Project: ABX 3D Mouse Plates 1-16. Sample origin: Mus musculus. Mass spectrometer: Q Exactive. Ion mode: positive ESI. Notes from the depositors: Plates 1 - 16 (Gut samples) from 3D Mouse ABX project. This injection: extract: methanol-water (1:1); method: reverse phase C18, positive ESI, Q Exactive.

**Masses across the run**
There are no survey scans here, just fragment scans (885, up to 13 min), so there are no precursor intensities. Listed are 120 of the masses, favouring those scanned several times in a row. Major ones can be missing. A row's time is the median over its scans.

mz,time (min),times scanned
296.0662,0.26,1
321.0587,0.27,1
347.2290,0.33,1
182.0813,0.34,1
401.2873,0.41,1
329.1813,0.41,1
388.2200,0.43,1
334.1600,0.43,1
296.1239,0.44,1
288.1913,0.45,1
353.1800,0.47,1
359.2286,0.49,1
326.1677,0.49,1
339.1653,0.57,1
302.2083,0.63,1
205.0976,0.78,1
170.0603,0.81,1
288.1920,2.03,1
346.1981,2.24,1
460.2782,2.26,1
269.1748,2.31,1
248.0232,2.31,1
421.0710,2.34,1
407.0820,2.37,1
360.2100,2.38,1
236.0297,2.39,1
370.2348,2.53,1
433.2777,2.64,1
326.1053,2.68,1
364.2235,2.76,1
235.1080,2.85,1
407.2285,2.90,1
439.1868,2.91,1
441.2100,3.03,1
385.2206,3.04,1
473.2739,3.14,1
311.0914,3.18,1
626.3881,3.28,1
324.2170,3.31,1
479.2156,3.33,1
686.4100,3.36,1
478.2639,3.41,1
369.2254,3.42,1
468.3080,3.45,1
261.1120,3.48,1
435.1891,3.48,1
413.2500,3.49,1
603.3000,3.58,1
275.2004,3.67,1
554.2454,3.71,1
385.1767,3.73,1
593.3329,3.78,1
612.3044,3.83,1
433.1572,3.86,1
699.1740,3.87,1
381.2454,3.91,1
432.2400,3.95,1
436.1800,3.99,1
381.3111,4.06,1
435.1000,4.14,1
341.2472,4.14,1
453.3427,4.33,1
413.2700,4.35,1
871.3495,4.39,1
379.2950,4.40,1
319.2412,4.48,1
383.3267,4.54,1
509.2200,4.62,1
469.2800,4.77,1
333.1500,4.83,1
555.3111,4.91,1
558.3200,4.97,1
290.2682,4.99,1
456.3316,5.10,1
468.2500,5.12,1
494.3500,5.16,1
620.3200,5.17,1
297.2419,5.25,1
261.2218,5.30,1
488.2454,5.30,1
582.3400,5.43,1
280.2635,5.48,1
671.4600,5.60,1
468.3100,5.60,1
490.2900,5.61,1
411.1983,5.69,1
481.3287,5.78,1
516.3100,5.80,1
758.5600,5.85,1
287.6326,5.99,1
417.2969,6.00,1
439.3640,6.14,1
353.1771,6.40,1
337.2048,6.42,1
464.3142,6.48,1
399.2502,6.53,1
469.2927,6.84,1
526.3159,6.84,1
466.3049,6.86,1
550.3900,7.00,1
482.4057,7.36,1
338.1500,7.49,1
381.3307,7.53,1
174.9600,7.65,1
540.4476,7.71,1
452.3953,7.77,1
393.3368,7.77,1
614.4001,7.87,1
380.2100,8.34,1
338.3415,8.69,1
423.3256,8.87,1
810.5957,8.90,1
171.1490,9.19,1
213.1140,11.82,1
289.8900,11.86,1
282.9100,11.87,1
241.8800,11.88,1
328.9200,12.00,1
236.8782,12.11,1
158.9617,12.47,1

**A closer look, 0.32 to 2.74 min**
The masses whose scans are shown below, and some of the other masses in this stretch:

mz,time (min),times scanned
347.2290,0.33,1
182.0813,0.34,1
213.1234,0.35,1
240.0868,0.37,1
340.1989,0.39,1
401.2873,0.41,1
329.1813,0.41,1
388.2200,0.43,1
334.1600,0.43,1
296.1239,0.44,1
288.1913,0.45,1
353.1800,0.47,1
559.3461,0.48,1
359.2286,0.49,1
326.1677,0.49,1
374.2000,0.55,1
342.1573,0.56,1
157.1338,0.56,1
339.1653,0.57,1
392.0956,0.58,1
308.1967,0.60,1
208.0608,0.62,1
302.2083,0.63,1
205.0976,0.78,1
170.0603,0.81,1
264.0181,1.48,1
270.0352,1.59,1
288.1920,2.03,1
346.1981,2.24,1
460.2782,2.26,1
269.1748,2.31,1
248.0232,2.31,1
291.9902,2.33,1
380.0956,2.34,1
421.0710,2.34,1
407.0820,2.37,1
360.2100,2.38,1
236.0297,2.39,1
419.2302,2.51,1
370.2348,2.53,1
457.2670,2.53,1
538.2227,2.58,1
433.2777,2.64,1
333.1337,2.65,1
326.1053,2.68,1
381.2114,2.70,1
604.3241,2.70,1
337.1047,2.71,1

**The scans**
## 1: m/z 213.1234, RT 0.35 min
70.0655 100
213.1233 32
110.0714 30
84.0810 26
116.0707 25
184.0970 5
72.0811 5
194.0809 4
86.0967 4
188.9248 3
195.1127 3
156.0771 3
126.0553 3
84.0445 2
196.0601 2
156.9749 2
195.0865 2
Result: Ion formula C10H17N2O3+; adduct and structure open. Estimated probability 1.00. Class: Carboxylic acids and derivatives. May be an in-source fragment.

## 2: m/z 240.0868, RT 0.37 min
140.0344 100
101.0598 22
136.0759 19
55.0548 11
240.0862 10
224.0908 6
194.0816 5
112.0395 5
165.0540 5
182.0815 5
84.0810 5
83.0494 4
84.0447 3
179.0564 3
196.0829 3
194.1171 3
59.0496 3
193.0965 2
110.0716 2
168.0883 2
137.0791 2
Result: Ion C11H14NO5+, likely [M+H]+ of C11H13NO5; structure open. Estimated probability 0.97.

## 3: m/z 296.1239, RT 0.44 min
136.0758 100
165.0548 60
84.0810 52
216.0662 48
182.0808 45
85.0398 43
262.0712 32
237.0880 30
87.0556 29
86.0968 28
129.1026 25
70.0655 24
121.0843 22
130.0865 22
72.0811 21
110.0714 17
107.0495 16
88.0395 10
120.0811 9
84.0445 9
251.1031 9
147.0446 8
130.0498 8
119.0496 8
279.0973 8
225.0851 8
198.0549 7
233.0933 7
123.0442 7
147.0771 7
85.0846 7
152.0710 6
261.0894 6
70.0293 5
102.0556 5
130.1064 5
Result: [M+H]+ of C13H17N3O5; probably Asparaginyl-Tyrosine, NC(=O)CC(N)C(=O)NC(Cc1ccc(O)cc1)C(=O)O or a near isomer. Estimated probability 0.72.

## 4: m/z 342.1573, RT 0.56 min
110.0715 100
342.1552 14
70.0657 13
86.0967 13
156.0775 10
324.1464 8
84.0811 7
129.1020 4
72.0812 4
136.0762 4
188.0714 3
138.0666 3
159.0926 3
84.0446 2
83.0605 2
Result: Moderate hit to His Trp from METLIN, NC(Cc1c[nH]cn1)C(=O)NC(Cc1c[nH]c2ccccc12)C(=O)O; C17H19N5O3 as [M+H]+. The formula is firmer than the structure.

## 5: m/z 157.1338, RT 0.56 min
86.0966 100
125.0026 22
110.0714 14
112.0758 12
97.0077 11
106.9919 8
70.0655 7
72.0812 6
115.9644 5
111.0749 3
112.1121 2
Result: Precursor loses C2H7N to 112.0758. Ion C8H17N2O+, likely [M+H]+ of C8H16N2O; structure open. Estimated probability 0.75.

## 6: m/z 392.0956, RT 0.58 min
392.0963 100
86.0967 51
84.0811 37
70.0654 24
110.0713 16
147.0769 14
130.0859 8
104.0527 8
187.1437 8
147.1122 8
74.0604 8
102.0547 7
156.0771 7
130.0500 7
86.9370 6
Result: Ion C16H19NNaO9+, likely [M+Na]+ of C16H19NO9; structure open. This ion alone may not settle the call. Estimated probability 0.92.

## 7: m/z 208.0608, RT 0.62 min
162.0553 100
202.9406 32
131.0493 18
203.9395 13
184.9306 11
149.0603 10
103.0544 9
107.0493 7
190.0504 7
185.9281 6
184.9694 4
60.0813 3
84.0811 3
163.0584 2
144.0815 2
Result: Precursor loses CH2O2 to 162.0553. Ion C10H10NO4+, likely [M+H]+ of C10H9NO4; structure open. Estimated probability 0.89.

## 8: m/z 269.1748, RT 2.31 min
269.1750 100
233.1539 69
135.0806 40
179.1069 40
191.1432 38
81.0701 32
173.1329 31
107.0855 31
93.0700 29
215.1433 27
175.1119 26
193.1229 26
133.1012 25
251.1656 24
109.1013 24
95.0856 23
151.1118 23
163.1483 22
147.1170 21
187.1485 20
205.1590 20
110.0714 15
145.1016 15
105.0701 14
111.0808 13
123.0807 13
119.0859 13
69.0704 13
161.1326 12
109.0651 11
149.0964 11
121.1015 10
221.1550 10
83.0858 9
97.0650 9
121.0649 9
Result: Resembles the [M+H]+ spectrum of Verrucarol (CC1=CC2OC3CC(O)C(C)(C2(CO)CC1)C31CO1, m/z 267.1591); the precursor differs by +H2. 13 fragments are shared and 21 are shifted. That gives C15H24O4 ([M+H]+). The formula is firmer than the structure.

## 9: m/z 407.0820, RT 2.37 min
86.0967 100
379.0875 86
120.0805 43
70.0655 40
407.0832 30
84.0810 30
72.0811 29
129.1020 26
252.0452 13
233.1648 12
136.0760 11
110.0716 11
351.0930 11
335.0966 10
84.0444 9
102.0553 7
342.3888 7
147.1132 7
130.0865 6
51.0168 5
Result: Precursor loses CO to 379.0875. Fragments with one fitting formula: 120.0805 C8H10N+, 86.0967 C5H12N+, 84.0810 C5H10N+, 72.0811 C4H10N+, 70.0655 C4H8N+. Possible markers: 120.0805 (phenylalanine immonium), 86.0967 (leucine or isoleucine immonium), 84.0810 (lysine or pipecolate immonium). Formula: undetermined. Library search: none.

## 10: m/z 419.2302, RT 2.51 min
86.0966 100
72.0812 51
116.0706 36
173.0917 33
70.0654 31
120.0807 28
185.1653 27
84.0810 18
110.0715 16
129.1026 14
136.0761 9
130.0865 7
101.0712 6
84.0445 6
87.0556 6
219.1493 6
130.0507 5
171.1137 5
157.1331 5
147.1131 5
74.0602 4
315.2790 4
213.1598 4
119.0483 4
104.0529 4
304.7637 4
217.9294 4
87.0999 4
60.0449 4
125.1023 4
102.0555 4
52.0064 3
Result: Fragments with one fitting formula: 173.0917 C7H13N2O3+, 116.0706 C5H10NO2+, 86.0966 C5H12N+, 72.0812 C4H10N+, 70.0654 C4H8N+. Possible markers: 86.0966 (leucine or isoleucine immonium), 70.0654 (proline immonium). Formula: undetermined. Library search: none.

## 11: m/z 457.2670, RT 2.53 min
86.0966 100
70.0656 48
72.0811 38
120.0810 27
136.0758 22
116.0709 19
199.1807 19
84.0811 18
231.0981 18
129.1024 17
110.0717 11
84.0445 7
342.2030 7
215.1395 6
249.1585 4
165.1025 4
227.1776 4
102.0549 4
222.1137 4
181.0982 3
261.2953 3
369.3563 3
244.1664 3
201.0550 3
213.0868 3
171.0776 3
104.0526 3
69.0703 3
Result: Ion C21H37N4O7+, likely [M+H]+ of C21H36N4O7; structure open. Estimated probability 0.97.

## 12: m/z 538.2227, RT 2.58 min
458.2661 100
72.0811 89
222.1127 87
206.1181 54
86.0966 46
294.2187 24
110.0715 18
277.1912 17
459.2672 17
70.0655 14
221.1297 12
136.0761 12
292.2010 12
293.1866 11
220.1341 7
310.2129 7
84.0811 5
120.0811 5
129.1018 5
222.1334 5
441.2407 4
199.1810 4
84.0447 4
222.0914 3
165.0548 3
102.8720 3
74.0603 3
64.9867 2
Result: Ion C25H36N3O8S+, likely [M+H]+ of C25H35N3O8S; structure open. Estimated probability 0.92.

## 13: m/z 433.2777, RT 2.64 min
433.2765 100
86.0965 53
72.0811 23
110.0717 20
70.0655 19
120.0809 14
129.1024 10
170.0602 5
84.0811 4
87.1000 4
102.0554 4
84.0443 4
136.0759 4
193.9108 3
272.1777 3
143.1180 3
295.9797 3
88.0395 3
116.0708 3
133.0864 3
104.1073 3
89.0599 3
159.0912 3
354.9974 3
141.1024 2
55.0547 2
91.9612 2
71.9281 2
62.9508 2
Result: Tentative composition C18H37N6O6+. This ion alone may not settle the call. Estimated probability 0.58.

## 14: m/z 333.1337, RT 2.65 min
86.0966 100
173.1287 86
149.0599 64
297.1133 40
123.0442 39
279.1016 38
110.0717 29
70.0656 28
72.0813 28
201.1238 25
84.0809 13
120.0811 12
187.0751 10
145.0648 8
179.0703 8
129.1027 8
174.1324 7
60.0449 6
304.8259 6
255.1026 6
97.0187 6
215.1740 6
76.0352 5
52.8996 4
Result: Precursor loses 2 H2O to 297.1133, 3 H2O to 279.1016. Fragments with one fitting formula: 123.0442 C7H7O2+, 86.0966 C5H12N+, 84.0809 C5H10N+, 72.0813 C4H10N+, 70.0656 C4H8N+. Possible markers: 86.0966 (leucine or isoleucine immonium), 70.0656 (proline immonium). Formula: undetermined. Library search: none.

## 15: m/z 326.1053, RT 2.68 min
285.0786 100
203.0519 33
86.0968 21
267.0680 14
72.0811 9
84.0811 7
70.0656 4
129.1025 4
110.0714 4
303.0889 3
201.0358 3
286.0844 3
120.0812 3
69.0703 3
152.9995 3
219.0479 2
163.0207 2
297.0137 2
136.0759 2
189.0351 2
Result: Fragments with one fitting formula: 86.0968 C5H12N+, 84.0811 C5H10N+, 72.0811 C4H10N+. Possible markers: 86.0968 (leucine or isoleucine immonium). Formula: undetermined. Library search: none.

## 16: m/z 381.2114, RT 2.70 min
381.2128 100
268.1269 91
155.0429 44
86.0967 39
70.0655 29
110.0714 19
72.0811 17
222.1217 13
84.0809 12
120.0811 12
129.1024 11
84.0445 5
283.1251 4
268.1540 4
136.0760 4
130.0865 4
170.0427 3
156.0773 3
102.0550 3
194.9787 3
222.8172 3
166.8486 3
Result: Tentative composition C16H30N4NaO5+. Estimated probability 0.72.

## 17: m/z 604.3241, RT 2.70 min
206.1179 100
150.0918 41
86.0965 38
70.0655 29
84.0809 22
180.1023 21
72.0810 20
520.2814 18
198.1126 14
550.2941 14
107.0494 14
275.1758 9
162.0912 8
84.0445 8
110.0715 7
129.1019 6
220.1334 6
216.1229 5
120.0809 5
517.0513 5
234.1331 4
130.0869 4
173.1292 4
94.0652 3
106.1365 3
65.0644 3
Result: Precursor loses 3 H2O to 550.2941. Tentative composition C31H46N3O9+. Estimated probability 0.59.
Ranked candidates for C31H45N3O9 [M+H]+:
O=C(CCc1ccc(O)cc1)NCCCN(CCCCNCC(=O)C(O)C(O)C(O)CO)C(=O)CCc1ccc(O)cc1 (in silico), p=0.14
not listed, p=0.86

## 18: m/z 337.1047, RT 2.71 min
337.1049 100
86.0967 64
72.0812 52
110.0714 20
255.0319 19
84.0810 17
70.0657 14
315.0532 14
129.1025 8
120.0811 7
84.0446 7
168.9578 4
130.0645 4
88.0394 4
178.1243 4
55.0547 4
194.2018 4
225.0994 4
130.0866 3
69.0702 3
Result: Fragments with one fitting formula: 110.0714 C5H8N3+, 86.0967 C5H12N+, 84.0810 C5H10N+, 72.0812 C4H10N+, 70.0657 C4H8N+. Possible markers: 110.0714 (histidine immonium), 86.0967 (leucine or isoleucine immonium), 84.0810 (lysine or pipecolate immonium). Formula: undetermined. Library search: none.

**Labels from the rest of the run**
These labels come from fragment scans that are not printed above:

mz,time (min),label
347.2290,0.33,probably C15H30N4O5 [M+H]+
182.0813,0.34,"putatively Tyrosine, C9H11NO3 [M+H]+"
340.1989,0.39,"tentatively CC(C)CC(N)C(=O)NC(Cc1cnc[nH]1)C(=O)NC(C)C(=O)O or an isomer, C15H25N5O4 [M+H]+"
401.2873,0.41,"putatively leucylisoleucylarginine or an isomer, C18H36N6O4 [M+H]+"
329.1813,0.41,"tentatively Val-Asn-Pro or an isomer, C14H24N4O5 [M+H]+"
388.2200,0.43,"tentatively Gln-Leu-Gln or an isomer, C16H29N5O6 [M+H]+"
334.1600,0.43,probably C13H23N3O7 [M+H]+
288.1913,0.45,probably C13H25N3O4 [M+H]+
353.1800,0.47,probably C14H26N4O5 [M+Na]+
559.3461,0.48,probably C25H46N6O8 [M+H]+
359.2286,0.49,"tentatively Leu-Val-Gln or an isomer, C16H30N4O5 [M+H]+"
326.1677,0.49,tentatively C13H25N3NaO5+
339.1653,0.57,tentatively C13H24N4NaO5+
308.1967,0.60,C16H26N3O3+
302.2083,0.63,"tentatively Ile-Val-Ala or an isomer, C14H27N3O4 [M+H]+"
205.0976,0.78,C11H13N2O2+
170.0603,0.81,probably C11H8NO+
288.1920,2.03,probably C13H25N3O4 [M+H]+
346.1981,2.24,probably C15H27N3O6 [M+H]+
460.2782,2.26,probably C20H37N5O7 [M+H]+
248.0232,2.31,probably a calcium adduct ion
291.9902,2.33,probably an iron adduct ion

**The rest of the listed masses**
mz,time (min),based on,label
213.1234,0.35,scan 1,C10H17N2O3+
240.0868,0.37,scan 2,probably C11H13NO5 [M+H]+
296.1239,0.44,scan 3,"likely Asparaginyl-Tyrosine or an isomer, C13H17N3O5 [M+H]+"
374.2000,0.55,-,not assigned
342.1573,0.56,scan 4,"tentatively His Trp from METLIN or an isomer, C17H19N5O3 [M+H]+"
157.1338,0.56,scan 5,probably C8H16N2O [M+H]+
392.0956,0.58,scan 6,probably C16H19NO9 [M+Na]+
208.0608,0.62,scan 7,probably C10H9NO4 [M+H]+
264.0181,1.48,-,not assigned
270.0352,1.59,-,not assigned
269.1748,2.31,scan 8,probably C15H24O4 [M+H]+
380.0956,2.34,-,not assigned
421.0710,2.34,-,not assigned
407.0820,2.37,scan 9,not assigned
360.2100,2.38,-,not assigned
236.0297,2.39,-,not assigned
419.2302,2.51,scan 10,not assigned
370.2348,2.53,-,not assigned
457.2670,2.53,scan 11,probably C21H36N4O7 [M+H]+
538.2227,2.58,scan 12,probably C25H35N3O8S [M+H]+
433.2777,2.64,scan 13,tentatively C18H37N6O6+
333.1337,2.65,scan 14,not assigned
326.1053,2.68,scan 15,not assigned
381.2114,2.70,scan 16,tentatively C16H30N4NaO5+
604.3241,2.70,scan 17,tentatively C31H46N3O9+
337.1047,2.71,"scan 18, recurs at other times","not assigned (perhaps background, or a peak's tail)"